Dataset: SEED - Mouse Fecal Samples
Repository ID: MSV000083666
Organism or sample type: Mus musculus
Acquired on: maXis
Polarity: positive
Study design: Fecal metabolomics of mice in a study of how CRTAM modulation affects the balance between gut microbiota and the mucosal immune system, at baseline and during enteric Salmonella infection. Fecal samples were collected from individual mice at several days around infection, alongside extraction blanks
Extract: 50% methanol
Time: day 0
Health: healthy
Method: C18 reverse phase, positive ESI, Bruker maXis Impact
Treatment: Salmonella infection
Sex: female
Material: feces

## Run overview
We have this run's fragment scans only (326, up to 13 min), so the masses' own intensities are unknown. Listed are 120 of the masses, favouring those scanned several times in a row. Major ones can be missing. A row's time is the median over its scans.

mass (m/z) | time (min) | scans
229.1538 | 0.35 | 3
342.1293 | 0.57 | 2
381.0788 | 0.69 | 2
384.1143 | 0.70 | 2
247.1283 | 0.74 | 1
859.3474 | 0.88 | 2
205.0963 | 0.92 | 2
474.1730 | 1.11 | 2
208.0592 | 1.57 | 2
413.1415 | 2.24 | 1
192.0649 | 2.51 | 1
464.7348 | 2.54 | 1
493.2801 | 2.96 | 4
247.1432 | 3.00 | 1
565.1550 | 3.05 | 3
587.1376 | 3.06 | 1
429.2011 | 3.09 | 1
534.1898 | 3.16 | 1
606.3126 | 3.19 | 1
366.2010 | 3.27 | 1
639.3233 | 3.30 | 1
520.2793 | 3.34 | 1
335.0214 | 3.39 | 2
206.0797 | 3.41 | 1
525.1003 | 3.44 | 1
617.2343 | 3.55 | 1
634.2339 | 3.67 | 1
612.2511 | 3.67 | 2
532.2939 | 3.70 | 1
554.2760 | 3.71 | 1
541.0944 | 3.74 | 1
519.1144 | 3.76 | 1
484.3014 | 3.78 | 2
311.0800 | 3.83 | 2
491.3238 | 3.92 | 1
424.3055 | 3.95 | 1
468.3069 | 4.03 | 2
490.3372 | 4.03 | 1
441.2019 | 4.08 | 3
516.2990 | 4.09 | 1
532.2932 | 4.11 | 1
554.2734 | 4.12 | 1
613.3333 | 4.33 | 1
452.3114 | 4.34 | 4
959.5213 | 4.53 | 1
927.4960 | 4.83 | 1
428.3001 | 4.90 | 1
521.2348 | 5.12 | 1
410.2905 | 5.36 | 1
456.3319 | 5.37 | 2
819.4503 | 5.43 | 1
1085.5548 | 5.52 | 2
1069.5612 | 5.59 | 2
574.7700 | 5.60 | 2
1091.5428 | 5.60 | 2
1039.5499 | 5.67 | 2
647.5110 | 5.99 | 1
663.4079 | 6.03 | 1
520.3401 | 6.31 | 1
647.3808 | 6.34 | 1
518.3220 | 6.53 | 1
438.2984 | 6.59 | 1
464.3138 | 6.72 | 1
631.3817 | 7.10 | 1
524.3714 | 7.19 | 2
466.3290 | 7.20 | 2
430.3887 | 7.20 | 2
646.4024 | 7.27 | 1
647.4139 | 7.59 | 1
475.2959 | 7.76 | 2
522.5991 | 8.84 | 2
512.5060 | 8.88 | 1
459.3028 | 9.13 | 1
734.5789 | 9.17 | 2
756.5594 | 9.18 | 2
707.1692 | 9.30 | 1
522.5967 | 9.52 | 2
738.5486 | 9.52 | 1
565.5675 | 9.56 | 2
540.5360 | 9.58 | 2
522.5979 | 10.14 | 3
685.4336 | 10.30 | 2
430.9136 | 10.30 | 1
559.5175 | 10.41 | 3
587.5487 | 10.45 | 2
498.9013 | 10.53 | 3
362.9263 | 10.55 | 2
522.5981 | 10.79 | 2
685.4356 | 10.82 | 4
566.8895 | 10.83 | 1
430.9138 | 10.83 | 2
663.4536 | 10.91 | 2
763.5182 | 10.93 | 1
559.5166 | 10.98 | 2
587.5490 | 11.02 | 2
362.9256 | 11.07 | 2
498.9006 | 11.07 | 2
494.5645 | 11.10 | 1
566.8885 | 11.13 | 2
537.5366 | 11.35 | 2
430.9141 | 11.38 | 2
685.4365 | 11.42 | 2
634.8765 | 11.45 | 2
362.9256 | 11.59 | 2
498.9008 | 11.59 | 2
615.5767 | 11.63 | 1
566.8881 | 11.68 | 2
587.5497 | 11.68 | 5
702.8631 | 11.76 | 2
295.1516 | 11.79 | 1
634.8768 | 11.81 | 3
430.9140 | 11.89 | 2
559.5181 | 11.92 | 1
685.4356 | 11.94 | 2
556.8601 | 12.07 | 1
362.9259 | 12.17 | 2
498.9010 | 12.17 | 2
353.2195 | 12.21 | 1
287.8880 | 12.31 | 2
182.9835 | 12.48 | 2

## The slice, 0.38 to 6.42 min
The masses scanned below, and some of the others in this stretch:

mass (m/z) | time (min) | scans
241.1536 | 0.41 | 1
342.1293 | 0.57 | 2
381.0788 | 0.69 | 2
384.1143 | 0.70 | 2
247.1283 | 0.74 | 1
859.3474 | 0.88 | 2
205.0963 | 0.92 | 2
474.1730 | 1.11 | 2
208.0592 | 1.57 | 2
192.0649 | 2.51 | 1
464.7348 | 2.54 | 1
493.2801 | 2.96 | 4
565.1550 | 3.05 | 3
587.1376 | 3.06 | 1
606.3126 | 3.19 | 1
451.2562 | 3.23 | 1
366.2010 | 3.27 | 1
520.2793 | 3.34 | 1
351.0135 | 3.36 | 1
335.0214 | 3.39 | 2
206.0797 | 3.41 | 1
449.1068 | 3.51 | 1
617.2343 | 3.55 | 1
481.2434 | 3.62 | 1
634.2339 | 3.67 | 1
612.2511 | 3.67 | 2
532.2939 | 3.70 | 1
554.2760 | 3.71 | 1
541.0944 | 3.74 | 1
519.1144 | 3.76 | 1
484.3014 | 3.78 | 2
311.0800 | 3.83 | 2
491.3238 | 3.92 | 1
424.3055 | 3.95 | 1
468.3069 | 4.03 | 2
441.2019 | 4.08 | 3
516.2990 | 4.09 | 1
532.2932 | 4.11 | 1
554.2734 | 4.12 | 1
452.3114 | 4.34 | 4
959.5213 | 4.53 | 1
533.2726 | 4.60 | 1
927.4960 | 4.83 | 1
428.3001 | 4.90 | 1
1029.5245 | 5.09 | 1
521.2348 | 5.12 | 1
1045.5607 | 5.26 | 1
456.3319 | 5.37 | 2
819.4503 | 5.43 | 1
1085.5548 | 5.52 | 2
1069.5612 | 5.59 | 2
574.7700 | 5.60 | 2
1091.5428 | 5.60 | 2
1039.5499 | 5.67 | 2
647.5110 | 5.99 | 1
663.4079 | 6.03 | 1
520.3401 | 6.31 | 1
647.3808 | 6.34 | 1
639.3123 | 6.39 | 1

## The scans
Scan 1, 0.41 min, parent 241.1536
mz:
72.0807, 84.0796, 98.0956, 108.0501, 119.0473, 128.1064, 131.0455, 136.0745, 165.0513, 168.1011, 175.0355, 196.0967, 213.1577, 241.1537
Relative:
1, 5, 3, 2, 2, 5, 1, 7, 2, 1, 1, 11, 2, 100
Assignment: The ion is C12H21N2O3+. (p = 0.98). Likely class: Carboxylic acids and derivatives.
Peak assignments: 72.0807: C4H10N+ (C8H11NO3 lost); 84.0796: C5H10N+ (C7H11NO3 lost); 98.0956: C6H12N+ (C6H9NO3 lost); 119.0473: C8H7O+; 128.1064: C7H14NO+ (C5H7NO2 lost); 131.0455: C4H7N2O3+ (C8H14 lost); 136.0745: C8H10NO+ (C4H11NO2 lost); 168.1011: C9H14NO2+ (C3H7NO lost); 196.0967: C10H14NO3+ (C2H7N lost); 213.1577: C11H21N2O2+ (CO lost); 241.1537: C12H21N2O3+ precursor

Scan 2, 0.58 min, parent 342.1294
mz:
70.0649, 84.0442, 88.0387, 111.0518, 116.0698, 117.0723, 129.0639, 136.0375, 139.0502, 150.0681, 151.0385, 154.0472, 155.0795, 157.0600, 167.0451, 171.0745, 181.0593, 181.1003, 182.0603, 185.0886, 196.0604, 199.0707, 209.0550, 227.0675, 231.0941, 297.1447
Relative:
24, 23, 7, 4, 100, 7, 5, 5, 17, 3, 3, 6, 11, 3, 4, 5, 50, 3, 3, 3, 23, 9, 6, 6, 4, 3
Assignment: Likely formula C14H19N3O7 ([M+H]+, ion C14H20N3O7+). (p = 0.91).
Possible structures (probability): 0.15 O=C(O)CC(NC(=O)C1CCC(=O)N1)C(=O)N1CCCC1C(=O)O as [M+H]+ (in silico); 0.05 Glu-Asp-Pro, NC(CCC(=O)O)C(=O)NC(CC(=O)O)C(=O)N1CCCC1C(=O)O as [M+H-H2O]+; 0.80 none of these
Peak assignments: 70.0649: C4H8N+; 84.0442: C4H6NO+; 88.0387: C3H6NO2+; 116.0698: C5H10NO2+; 129.0639: C5H9N2O2+; 136.0375: C7H6NO2+; 139.0502: C6H7N2O2+; 155.0795: C7H11N2O2+ (C7H9NO5 lost); 167.0451: C7H7N2O3+ (C7H13NO4 lost); 171.0745: C7H11N2O3+ (C7H9NO4 lost); 181.0593: C8H9N2O3+ (C6H11NO4 lost); 196.0604: C9H10NO4+ (C5H10N2O3 lost); 199.0707: C8H11N2O4+ (C6H9NO3 lost); 209.0550: C9H9N2O4+ (C5H11NO3 lost); 231.0941: C9H15N2O5+ (C5H5NO2 lost)

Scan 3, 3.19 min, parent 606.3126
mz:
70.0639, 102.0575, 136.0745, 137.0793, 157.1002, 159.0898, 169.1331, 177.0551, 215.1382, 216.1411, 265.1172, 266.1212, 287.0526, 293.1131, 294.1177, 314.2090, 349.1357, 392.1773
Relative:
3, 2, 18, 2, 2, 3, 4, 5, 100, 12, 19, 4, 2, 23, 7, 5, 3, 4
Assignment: Likely formula C29H43N5O9 ([M+H]+, ion C29H44N5O9+). (p = 0.95). Likely class: Polypeptides.
Possible structures for C29H43N5O9 [M+H]+ (probability): 0.20 CC(C)C(NC(=O)C1CCCN1C(=O)C(NC(=O)C(CCC(=O)O)NC(=O)C(N)Cc1ccc(O)cc1)C(C)C)C(=O)O (in silico); 0.80 none of these
Peak assignments: 136.0745: C8H10NO+; 215.1382: C10H19N2O3+; 265.1172: C13H17N2O4+; 314.2090: C20H28NO2+

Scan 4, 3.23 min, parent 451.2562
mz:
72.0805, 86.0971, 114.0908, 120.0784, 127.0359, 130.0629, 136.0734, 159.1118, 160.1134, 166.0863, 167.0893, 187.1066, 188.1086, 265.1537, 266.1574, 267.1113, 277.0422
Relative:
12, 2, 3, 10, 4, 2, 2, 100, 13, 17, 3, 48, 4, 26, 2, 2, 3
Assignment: Likely formula C22H34N4O6 ([M+H]+, ion C22H35N4O6+). (p = 0.99). Likely class: Polypeptides.
Possible structures for C22H34N4O6 [M+H]+ (probability): 0.22 CC(C)C(NC(=O)C(N)CO)C(=O)NC(C(=O)NC(Cc1ccccc1)C(=O)O)C(C)C (in silico); 0.78 none of these
Peak assignments: 72.0805: C4H10N+; 159.1118: C7H15N2O2+; 166.0863: C9H12NO2+; 187.1066: C8H15N2O3+; 265.1537: C14H21N2O3+ (C8H14N2O3 lost)

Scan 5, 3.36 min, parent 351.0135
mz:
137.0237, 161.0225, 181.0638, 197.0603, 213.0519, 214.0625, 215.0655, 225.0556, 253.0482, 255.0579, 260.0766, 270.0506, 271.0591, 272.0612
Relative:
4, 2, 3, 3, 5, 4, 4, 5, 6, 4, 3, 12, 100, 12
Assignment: Likely formula C15H10O8S ([M+H]+, ion C15H11O8S+). (p = 0.97).
Peak assignments: 213.0519: C13H9O3+ (C2H2O5S lost); 253.0482: C15H9O4+ (H2O4S lost); 271.0591: C15H11O5+ (SO3 lost)

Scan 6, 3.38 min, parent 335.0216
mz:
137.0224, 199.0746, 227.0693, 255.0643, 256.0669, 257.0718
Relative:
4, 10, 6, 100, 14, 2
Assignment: Likely formula C15H10O7S ([M+H]+, ion C15H11O7S+). (p = 0.98). Likely class: Isoflavonoids.
Possible structures for C15H10O7S [M+H]+ (probability): 0.19 [3-(4-hydroxyphenyl)-4-oxochromen-7-yl] hydrogen sulfate, O=c1c(-c2ccc(O)cc2)coc2cc(OS(=O)(=O)O)ccc12; 0.12 Daidzein 4'-sulfate, O=c1c(-c2ccc(OS(=O)(=O)O)cc2)coc2cc(O)ccc12; 0.69 none of these
Peak assignments: 199.0746: C13H11O2+ (C2O5S lost); 227.0693: C14H11O3+ (CO4S lost); 255.0643: C15H11O4+ (SO3 lost)

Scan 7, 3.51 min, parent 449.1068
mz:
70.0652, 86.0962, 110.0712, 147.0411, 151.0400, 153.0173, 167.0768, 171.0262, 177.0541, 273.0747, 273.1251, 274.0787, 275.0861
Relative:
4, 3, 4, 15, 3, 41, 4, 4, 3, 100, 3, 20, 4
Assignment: The ion is C21H21O11+. (p = 0.98). Likely class: Flavonoids.
Peak assignments: 153.0173: C7H5O4+; 273.0747: C15H13O5+ (C6H8O6 lost)

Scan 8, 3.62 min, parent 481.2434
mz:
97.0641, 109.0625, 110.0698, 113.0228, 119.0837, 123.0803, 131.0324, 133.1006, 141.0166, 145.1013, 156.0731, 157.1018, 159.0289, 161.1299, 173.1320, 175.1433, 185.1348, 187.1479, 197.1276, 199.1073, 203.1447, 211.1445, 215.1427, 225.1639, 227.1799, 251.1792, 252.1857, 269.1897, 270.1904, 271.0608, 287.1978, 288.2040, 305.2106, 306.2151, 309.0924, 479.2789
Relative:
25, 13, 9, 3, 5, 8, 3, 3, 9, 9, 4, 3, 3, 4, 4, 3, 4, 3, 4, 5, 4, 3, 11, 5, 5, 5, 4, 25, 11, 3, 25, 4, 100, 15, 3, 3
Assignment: Likely formula C25H36O9 ([M+H]+, ion C25H37O9+). (p = 0.95). Likely class: Steroids and steroid derivatives.
Peak assignments: 97.0641: C6H9O+; 119.0837: C9H11+; 123.0803: C8H11O+; 141.0166: C6H5O4+; 145.1013: C11H13+; 215.1427: C15H19O+; 225.1639: C17H21+; 227.1799: C17H23+; 251.1792: C19H23+; 269.1897: C19H25O+; 287.1978: C19H27O2+ (C6H10O7 lost); 305.2106: C19H29O3+ (C6H8O6 lost)

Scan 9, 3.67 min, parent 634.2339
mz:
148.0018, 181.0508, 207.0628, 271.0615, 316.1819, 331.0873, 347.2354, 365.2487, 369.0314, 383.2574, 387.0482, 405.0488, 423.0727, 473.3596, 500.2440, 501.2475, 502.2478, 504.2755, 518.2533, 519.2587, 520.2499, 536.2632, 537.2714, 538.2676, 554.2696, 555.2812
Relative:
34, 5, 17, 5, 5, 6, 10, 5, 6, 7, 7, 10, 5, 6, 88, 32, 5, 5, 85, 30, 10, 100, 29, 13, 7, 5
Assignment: Likely formula C26H45NO11S2 ([M+Na]+, ion C26H45NNaO11S2+). (p = 0.90). Likely class: Steroids and steroid derivatives.
Peak assignments: 181.0508: C6H13O4S+; 331.0873: C11H23O7S2+; 387.0482: C14H20NaO7S2+; 536.2632: C26H43NNaO7S+ (H2O4S lost); 537.2714: C25H45O10S+ (CNNaOS lost); 554.2696: C26H45NNaO8S+ (SO3 lost)

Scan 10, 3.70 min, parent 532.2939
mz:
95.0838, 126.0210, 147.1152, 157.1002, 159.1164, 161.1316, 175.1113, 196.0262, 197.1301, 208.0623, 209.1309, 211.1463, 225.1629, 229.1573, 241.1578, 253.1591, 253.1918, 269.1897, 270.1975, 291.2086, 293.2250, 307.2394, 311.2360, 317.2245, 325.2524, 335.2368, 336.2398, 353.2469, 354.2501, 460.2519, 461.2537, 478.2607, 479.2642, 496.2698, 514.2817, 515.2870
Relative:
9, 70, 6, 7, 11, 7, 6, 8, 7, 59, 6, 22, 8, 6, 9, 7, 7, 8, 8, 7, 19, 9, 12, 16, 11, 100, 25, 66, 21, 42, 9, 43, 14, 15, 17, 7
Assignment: Tentative composition C26H46NO8S+. (p = 0.59).
Peak assignments: 95.0838: C7H11+; 126.0210: C2H8NO3S+; 147.1152: C11H15+; 157.1002: C12H13+; 159.1164: C12H15+; 161.1316: C12H17+; 175.1113: C12H15O+; 196.0262: C5H10NO5S+; 197.1301: C15H17+; 208.0623: C7H14NO4S+; 209.1309: C16H17+; 211.1463: C16H19+; 225.1629: C17H21+; 229.1573: C16H21O+; 241.1578: C17H21O+; 253.1918: C19H25+; 291.2086: C22H27+; 307.2394: C23H31+; 311.2360: C19H35OS+; 317.2245: C24H29+; 460.2519: C26H38NO4S+; 478.2607: C26H40NO5S+ (3 H2O lost); 496.2698: C26H42NO6S+ (2 H2O lost); 514.2817: C26H44NO7S+ (H2O lost)

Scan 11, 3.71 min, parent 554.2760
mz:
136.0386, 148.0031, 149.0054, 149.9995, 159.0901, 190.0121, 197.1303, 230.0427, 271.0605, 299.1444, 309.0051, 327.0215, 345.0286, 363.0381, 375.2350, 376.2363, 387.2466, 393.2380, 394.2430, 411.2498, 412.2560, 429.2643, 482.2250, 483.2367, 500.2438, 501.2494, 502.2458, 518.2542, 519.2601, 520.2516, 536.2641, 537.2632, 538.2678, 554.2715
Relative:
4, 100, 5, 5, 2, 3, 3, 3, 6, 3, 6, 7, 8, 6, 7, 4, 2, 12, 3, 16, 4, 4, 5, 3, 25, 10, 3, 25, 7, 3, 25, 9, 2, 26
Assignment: Likely formula C26H45NO8S ([M+Na]+, ion C26H45NNaO8S+). (p = 0.92). Likely class: Steroids and steroid derivatives.
Possible structures for C26H45NO8S [M+Na]+ (probability): 0.08 CC(CCC(=O)NCCS(=O)(=O)O)C1CCC2C3C(O)C(O)C4CC(O)CCC4(C)C3CC(O)C12C (in silico); 0.04 CC(CCC(=O)NCCS(=O)(=O)O)C1CCC2C3C(O)CC4C(O)C(O)CCC4(C)C3CC(O)C12C; 0.88 none of these
Peak assignments: 536.2641: C26H43NNaO7S+ (H2O lost); 554.2715: C26H45NNaO8S+ precursor

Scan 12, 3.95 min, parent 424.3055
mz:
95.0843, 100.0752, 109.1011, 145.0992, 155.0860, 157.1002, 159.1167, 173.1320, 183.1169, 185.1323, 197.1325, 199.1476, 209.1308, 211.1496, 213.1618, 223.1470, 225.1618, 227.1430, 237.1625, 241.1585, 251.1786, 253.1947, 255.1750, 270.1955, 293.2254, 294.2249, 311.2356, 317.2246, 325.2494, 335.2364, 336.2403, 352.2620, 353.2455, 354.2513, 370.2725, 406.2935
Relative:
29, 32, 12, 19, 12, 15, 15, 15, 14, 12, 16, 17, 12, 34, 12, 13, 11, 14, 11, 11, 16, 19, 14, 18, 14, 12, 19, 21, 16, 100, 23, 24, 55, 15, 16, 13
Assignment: The ion is C24H42NO5+. (p = 0.99). Likely class: Steroids and steroid derivatives.
Possible structures (probability): 0.07 7-Ketodeoxycholic acid, CC(CCC(=O)O)C1CCC2C3C(=O)CC4CC(O)CCC4(C)C3CC(O)C12C as [M+NH4]+; 0.06 CC(CCC(N)=O)C1CCC2C3C(O)C(O)C4CC(O)CCC4(C)C3CC(O)C12C as [M+H]+ (in silico); 0.04 CC(CCC(=O)O)C1CCC2C3C(CC(O)C12C)C1(C)CCC(O)CC1CC3(N)O as [M+H]+; 0.83 none of these
Peak assignments: 95.0843: C7H11+; 100.0752: C5H10NO+; 109.1011: C8H13+; 145.0992: C11H13+; 157.1002: C12H13+; 159.1167: C12H15+; 173.1320: C13H17+; 183.1169: C14H15+; 185.1323: C14H17+; 197.1325: C15H17+; 199.1476: C15H19+; 209.1308: C16H17+; 213.1618: C16H21+; 223.1470: C17H19+; 225.1618: C17H21+; 227.1430: C16H19O+; 293.2254: C22H29+; 294.2249: C14H32NO5+ (C10H10 lost); 311.2356: C22H31O+; 325.2494: C23H33O+; 335.2364: C24H31O+; 352.2620: C24H34NO+; 353.2455: C24H33O2+; 370.2725: C24H36NO2+ (3 H2O lost); 406.2935: C24H40NO4+ (H2O lost)

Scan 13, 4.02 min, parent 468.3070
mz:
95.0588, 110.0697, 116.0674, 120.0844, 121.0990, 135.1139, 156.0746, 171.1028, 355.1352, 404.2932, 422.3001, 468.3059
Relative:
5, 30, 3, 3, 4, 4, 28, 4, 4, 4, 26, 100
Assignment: The ion is C24H42N3O6+. (p = 0.97).
Possible structures for C24H41N3O6 [M+H]+ (probability): 0.10 O=C(O)CCCCCCCCCCCCCCCC(O)C(=O)NC(Cc1cnc[nH]1)C(=O)O (in silico); 0.05 CCCCCCCCC1OOC(CCCCCCCC(=O)NC(Cc2cnc[nH]2)C(=O)O)O1 (in silico); 0.85 none of these
Peak assignments: 95.0588: C5H7N2+; 110.0697: C5H8N3+; 121.0990: C9H13+; 156.0746: C6H10N3O2+; 422.3001: C23H40N3O4+ (CH2O2 lost); 468.3059: C24H42N3O6+ precursor

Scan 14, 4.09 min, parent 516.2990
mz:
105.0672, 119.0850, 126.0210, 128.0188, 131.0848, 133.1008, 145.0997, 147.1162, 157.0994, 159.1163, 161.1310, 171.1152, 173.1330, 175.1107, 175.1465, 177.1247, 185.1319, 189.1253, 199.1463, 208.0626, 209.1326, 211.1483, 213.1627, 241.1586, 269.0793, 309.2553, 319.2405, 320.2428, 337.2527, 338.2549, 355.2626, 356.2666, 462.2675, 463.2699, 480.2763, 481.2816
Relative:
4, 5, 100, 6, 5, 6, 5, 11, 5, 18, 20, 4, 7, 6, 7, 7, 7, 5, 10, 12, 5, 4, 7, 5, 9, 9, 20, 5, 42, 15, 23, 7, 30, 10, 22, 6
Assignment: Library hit: taurohyocholic acid; C26H45NO7S; [M+H]+; CC(CCC(=O)NCCS(=O)(=O)O)C1CCC2C3C(O)C(O)C4CC(O)CCC4(C)C3CCC12C. Stereochemistry is not determined. (Steroids and steroid derivatives).
Peak assignments: 119.0850: C9H11+; 126.0210: C2H8NO3S+; 133.1008: C10H13+; 145.0997: C11H13+; 147.1162: C11H15+; 157.0994: C12H13+; 159.1163: C12H15+; 161.1310: C12H17+; 171.1152: C13H15+; 175.1107: C12H15O+; 175.1465: C13H19+; 177.1247: C12H17O+; 185.1319: C14H17+; 189.1253: C13H17O+; 199.1463: C15H19+; 208.0626: C7H14NO4S+ (*C(C)CCC(=O)NCCS(=O)(=O)O); 213.1627: C16H21+; 309.2553: C23H33+; 462.2675: C26H40NO4S+ (3 H2O lost); 480.2763: C26H42NO5S+ (2 H2O lost)

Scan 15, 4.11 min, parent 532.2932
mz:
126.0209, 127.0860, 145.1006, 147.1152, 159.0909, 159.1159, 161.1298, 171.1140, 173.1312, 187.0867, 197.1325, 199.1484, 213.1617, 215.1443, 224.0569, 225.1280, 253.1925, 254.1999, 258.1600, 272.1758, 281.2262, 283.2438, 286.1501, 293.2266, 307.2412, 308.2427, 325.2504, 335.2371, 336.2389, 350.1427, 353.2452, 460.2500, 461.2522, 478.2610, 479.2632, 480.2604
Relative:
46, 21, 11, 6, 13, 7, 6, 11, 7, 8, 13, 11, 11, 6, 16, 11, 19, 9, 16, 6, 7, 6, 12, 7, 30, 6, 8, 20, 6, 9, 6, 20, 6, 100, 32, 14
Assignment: Likely formula C26H45NO8S ([M+H]+, ion C26H46NO8S+). (p = 0.91). Likely class: Steroids and steroid derivatives.
Possible structures for C26H45NO8S [M+H]+ (probability): 0.45 CC(CC(O)C(=O)NCCS(=O)(=O)O)C1CCC2C3C(O)CC4CC(O)CCC4(C)C3CC(O)C12C; 0.07 CC(CC(O)C(=O)NCCS(=O)(=O)O)C1CC(O)C2C3C(O)CC4CC(O)CCC4(C)C3CCC12C; 0.48 none of these
Peak assignments: 126.0209: C2H8NO3S+; 145.1006: C11H13+; 147.1152: C11H15+; 159.1159: C12H15+; 173.1312: C13H17+; 197.1325: C15H17+; 213.1617: C16H21+; 215.1443: C12H23OS+; 224.0569: C7H14NO5S+; 225.1280: C13H21OS+; 253.1925: C19H25+; 283.2438: C18H35S+; 286.1501: C10H24NO8+; 293.2266: C19H33S+; 325.2504: C23H33O+; 460.2500: C26H38NO4S+; 478.2610: C26H40NO5S+ (3 H2O lost); 480.2604: C22H42NO8S+ (C4H4 lost)

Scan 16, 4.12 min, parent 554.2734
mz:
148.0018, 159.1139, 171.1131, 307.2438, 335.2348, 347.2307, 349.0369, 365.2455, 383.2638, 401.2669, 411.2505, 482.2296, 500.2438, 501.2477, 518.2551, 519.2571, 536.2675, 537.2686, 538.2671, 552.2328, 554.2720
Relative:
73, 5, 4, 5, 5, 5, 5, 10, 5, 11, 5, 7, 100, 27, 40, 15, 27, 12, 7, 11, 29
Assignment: Appears at about the same time as scan 15, and together they fit one molecule, C26H45NO8S, as [M+H]+ there and [M+Na]+ here. Tentatively CC(CC(O)C(=O)NCCS(=O)(=O)O)C1CCC2C3C(O)CC4CC(O)CCC4(C)C3CC(O)C12C or a related isomer (C26H45NO8S, [M+Na]+). (p = 0.51). Likely class: Steroids and steroid derivatives.
Possible structures for C26H45NO8S [M+Na]+ (probability): 0.39 CC(CC(O)C(=O)NCCS(=O)(=O)O)C1CCC2C3C(O)CC4CC(O)CCC4(C)C3CC(O)C12C; 0.05 CC(CC(O)C(=O)NCCS(=O)(=O)O)C1CC(O)C2C3C(O)CC4CC(O)CCC4(C)C3CCC12C; 0.56 none of these

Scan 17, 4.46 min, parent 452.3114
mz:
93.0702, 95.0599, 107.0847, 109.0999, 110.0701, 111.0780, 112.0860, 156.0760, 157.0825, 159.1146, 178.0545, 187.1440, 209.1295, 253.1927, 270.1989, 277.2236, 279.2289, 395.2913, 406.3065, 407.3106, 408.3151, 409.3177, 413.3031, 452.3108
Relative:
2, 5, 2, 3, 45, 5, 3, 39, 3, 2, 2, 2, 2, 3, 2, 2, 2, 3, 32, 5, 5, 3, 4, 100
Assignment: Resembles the [M+H]+ spectrum of *NC(Cc1ncc[nH]1)C(=O)O with * = one 18:2 acyl chain (m/z 418.3064); the precursor differs by +H2O2. 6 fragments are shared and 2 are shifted. Likely C24H41N3O5, observed as [M+H]+. The link is tentative.
Peak assignments: 95.0599: C5H7N2+; 110.0701: C5H8N3+; 112.0860: C5H10N3+; 156.0760: C6H10N3O2+; 406.3065: C23H40N3O3+ (CH2O2 lost); 452.3108: C24H42N3O5+ precursor

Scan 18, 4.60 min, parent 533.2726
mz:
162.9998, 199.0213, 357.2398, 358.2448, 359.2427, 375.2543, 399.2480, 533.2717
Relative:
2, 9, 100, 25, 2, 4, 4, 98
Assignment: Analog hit: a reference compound | CC(CCC(=O)O)C1CCC2C3CCC4CC(OC5OC(C(=O)O)C(O)C(O)C5O)CCC4(C)C3CC(O)C12C | [M+Na]+ | delta -58.0419 | -C3H6O. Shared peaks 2, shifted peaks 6. So [M+Na]+ of C27H42O9.
Peak assignments: 162.9998: C6H4NaO4+; 533.2717: C27H42NaO9+ precursor

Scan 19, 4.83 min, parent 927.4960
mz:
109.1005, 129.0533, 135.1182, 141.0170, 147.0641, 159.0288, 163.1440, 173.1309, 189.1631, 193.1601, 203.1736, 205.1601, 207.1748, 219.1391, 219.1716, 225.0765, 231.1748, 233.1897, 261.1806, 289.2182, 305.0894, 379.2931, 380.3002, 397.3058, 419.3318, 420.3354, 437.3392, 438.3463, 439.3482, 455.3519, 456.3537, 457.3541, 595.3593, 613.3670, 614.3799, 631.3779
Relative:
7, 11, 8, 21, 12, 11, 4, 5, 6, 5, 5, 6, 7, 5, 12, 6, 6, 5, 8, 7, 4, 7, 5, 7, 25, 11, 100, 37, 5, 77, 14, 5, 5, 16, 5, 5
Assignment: Likely formula C47H74O18 ([M+H]+, ion C47H75O18+). (p = 0.94). Likely class: Prenol lipids.
Peak assignments: 109.1005: C8H13+; 129.0533: C6H9O3+; 141.0170: C6H5O4+; 147.0641: C6H11O4+; 159.0288: C6H7O5+; 173.1309: C13H17+; 189.1631: C14H21+; 219.1716: C15H23O+; 231.1748: C16H23O+; 233.1897: C16H25O+; 397.3058: C27H41O2+; 419.3318: C23H47O6+; 437.3392: C30H45O2+; 455.3519: C30H47O3+; 613.3670: C36H53O8+; 631.3779: C36H55O9+

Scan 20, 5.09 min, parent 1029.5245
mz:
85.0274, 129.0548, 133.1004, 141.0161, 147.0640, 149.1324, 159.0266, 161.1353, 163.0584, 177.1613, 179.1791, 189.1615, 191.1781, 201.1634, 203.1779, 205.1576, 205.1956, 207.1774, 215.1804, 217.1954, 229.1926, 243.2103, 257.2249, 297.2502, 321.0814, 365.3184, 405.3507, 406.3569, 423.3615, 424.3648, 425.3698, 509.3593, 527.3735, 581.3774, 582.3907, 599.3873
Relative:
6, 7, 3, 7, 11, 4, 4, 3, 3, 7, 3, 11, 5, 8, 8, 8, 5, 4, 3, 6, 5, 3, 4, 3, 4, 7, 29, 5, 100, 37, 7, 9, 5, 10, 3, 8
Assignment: [M+H]+ of C51H80O21: Pisumsaponin I, CC1OC(OC2C(OC3C(OC4CCC5(C)C(CCC6(C)C5CC=C5C7CC(C)(C)CC(OC(=O)CC(=O)O)C7(C)CCC56C)C4(C)CO)OC(C(=O)O)C(O)C3O)OC(CO)C(O)C2O)C(O)C(O)C1O, or an isomer much like it. (p = 0.91). Likely class: Prenol lipids.
Peak assignments: 85.0274: C4H5O2+; 129.0548: C6H9O3+; 141.0161: C6H5O4+; 147.0640: C6H11O4+; 177.1613: C13H21+; 189.1615: C14H21+; 191.1781: C14H23+; 201.1634: C15H21+; 203.1779: C15H23+; 205.1576: C14H21O+; 217.1954: C16H25+; 229.1926: C17H25+; 365.3184: C27H41+; 405.3507: C30H45+; 423.3615: C30H47O+; 509.3593: C33H49O4+; 581.3774: C36H53O6+; 599.3873: C36H55O7+

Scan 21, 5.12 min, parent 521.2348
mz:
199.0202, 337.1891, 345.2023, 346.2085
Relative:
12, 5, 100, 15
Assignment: Likely formula C25H38O10 ([M+Na]+, ion C25H38NaO10+). (p = 0.98).
Peak assignments: 199.0202: C6H8NaO6+; 345.2023: C19H30NaO4+ (C6H8O6 lost)

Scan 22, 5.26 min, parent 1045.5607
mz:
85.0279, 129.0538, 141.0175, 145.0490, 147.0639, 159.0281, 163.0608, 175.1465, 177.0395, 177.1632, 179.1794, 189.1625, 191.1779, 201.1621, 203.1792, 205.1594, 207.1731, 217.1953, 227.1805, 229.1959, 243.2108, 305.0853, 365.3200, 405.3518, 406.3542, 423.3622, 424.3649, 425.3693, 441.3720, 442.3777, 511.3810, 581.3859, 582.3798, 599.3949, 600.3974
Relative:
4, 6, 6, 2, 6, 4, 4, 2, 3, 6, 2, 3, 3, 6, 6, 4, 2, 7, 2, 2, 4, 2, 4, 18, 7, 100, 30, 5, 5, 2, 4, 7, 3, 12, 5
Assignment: Likely formula C52H84O21 ([M+H]+, ion C52H85O21+). (p = 0.95).
Possible structures for C52H84O21 [M+H]+ (probability): 0.18 CC1OC(OC2C(OC3C(OC4CCC5(C)C(CCC6(C)C5CC=C5C7CC(C)(C)CC(OC8OCC(O)C(O)C8O)C7(C)CCC56C)C4(C)CO)OC(C(=O)O)C(O)C3O)OCC(O)C2O)C(O)C(O)C1O; 0.82 none of these
Peak assignments: 85.0279: C4H5O2+; 129.0538: C6H9O3+; 141.0175: C6H5O4+; 147.0639: C6H11O4+; 159.0281: C6H7O5+; 177.1632: C13H21+; 201.1621: C15H21+; 203.1792: C15H23+; 217.1953: C16H25+; 243.2108: C18H27+; 365.3200: C27H41+; 423.3622: C30H47O+; 441.3720: C30H49O2+; 581.3859: C29H57O11+

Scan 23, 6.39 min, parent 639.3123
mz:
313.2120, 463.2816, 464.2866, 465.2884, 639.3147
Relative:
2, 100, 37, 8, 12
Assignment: Likely formula C34H48O10 ([M+Na]+, ion C34H48NaO10+). (p = 0.99)

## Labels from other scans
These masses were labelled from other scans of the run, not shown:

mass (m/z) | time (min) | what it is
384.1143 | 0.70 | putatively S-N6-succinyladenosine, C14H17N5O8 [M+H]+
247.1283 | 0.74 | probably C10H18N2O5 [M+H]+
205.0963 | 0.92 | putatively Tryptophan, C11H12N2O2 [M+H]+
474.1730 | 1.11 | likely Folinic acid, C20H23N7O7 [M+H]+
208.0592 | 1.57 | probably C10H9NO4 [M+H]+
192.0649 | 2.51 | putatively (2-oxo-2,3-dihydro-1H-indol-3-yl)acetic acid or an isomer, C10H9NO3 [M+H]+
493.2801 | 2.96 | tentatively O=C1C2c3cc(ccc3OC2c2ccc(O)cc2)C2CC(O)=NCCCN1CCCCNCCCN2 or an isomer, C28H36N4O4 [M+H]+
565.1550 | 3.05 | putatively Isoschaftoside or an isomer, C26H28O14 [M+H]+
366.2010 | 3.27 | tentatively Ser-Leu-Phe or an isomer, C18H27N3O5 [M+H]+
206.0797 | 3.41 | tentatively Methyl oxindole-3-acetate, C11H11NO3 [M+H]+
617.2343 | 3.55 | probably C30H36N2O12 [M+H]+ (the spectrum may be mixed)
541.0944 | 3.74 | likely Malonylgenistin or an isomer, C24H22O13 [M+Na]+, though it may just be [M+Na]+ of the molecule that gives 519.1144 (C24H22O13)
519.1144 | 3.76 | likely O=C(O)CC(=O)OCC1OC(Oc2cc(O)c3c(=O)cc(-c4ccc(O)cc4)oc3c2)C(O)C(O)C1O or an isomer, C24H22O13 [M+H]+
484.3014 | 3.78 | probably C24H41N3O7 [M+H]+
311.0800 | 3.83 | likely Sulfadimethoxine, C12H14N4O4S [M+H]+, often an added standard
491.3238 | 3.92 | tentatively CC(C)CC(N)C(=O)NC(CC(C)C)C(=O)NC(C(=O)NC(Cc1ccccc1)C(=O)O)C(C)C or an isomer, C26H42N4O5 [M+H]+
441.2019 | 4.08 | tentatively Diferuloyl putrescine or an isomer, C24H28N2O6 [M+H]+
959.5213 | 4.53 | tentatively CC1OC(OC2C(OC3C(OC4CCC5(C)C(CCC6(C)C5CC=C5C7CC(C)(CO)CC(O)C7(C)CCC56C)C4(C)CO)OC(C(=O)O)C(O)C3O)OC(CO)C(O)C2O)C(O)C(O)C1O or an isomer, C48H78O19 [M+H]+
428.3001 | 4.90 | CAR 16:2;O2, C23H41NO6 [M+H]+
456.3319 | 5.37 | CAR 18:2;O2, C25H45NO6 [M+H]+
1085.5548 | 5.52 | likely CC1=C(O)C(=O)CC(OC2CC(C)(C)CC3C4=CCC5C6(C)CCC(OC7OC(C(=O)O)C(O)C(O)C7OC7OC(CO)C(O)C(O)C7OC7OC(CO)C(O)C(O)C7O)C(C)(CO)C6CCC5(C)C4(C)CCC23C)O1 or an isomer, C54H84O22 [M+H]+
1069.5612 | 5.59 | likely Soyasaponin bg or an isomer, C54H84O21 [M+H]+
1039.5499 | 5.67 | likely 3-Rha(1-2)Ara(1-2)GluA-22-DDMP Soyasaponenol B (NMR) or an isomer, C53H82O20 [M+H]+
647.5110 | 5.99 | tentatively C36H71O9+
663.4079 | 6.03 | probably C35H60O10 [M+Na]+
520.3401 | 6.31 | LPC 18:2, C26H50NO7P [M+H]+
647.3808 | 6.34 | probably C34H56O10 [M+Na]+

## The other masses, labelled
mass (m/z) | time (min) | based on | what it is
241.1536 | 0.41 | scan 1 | C12H21N2O3+
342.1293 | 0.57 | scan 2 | probably C14H19N3O7 [M+H]+
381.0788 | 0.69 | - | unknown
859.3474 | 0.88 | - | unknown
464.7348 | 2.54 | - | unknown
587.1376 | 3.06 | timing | probably [M+Na]+ of the molecule that gives 565.1550 (putatively Isoschaftoside or an isomer)
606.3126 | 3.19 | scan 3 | probably C29H43N5O9 [M+H]+
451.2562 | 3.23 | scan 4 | probably C22H34N4O6 [M+H]+
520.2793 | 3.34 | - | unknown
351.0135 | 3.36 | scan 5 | probably C15H10O8S [M+H]+
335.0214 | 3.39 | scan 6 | probably C15H10O7S [M+H]+
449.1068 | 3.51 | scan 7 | C21H21O11+
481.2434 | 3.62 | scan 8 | probably C25H36O9 [M+H]+
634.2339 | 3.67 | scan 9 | probably C26H45NO11S2 [M+Na]+
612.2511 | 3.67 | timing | probably [M+H]+ of the molecule that gives 634.2339 (C26H45NO11S2)
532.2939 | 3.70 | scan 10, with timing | probably [M+H]+ of the molecule that gives 554.2760 (C26H45NO8S)
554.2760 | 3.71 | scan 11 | probably C26H45NO8S [M+Na]+
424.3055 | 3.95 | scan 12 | C24H42NO5+
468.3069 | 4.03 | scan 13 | C24H42N3O6+
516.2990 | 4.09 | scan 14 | putatively taurohyocholic acid, C26H45NO7S [M+H]+
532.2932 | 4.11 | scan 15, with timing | probably [M+H]+ of the molecule that gives 554.2734 (C26H45NO8S)
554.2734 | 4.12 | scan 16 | tentatively CC(CC(O)C(=O)NCCS(=O)(=O)O)C1CCC2C3C(O)CC4CC(O)CCC4(C)C3CC(O)C12C or an isomer, C26H45NO8S [M+Na]+
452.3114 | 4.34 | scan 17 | probably C24H41N3O5 [M+H]+
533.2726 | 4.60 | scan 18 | probably C27H42O9 [M+Na]+
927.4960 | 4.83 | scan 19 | probably C47H74O18 [M+H]+
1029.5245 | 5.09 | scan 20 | Pisumsaponin I or an isomer, C51H80O21 [M+H]+
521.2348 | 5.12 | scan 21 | probably C25H38O10 [M+Na]+
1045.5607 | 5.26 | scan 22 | probably C52H84O21 [M+H]+
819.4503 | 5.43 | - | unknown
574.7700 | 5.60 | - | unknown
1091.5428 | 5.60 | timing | probably [M+Na]+ of the molecule that gives 1069.5612 (likely Soyasaponin bg or an isomer)
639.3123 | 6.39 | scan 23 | probably C34H48O10 [M+Na]+

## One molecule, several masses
- At 3.05 min, 2 masses probably come from one molecule, putatively Isoschaftoside or an isomer (C26H28O14): 565.1550 [M+H]+ and 587.1376 [M+Na]+.
- At 3.67 min, 2 masses probably come from one molecule, C26H45NO11S2: 634.2339 [M+Na]+ and 612.2511 [M+H]+.
- At 3.71 min, 2 masses probably come from one molecule, C26H45NO8S: 554.2760 [M+Na]+ and 532.2939 [M+H]+.
- At 4.12 min, 2 masses probably come from one molecule, tentatively CC(CC(O)C(=O)NCCS(=O)(=O)O)C1CCC2C3C(O)CC4CC(O)CCC4(C)C3CC(O)C12C or an isomer (C26H45NO8S): 554.2734 [M+Na]+ and 532.2932 [M+H]+.
- At 5.59 min, 2 masses probably come from one molecule, likely Soyasaponin bg or an isomer (C54H84O21): 1069.5612 [M+H]+ and 1091.5428 [M+Na]+.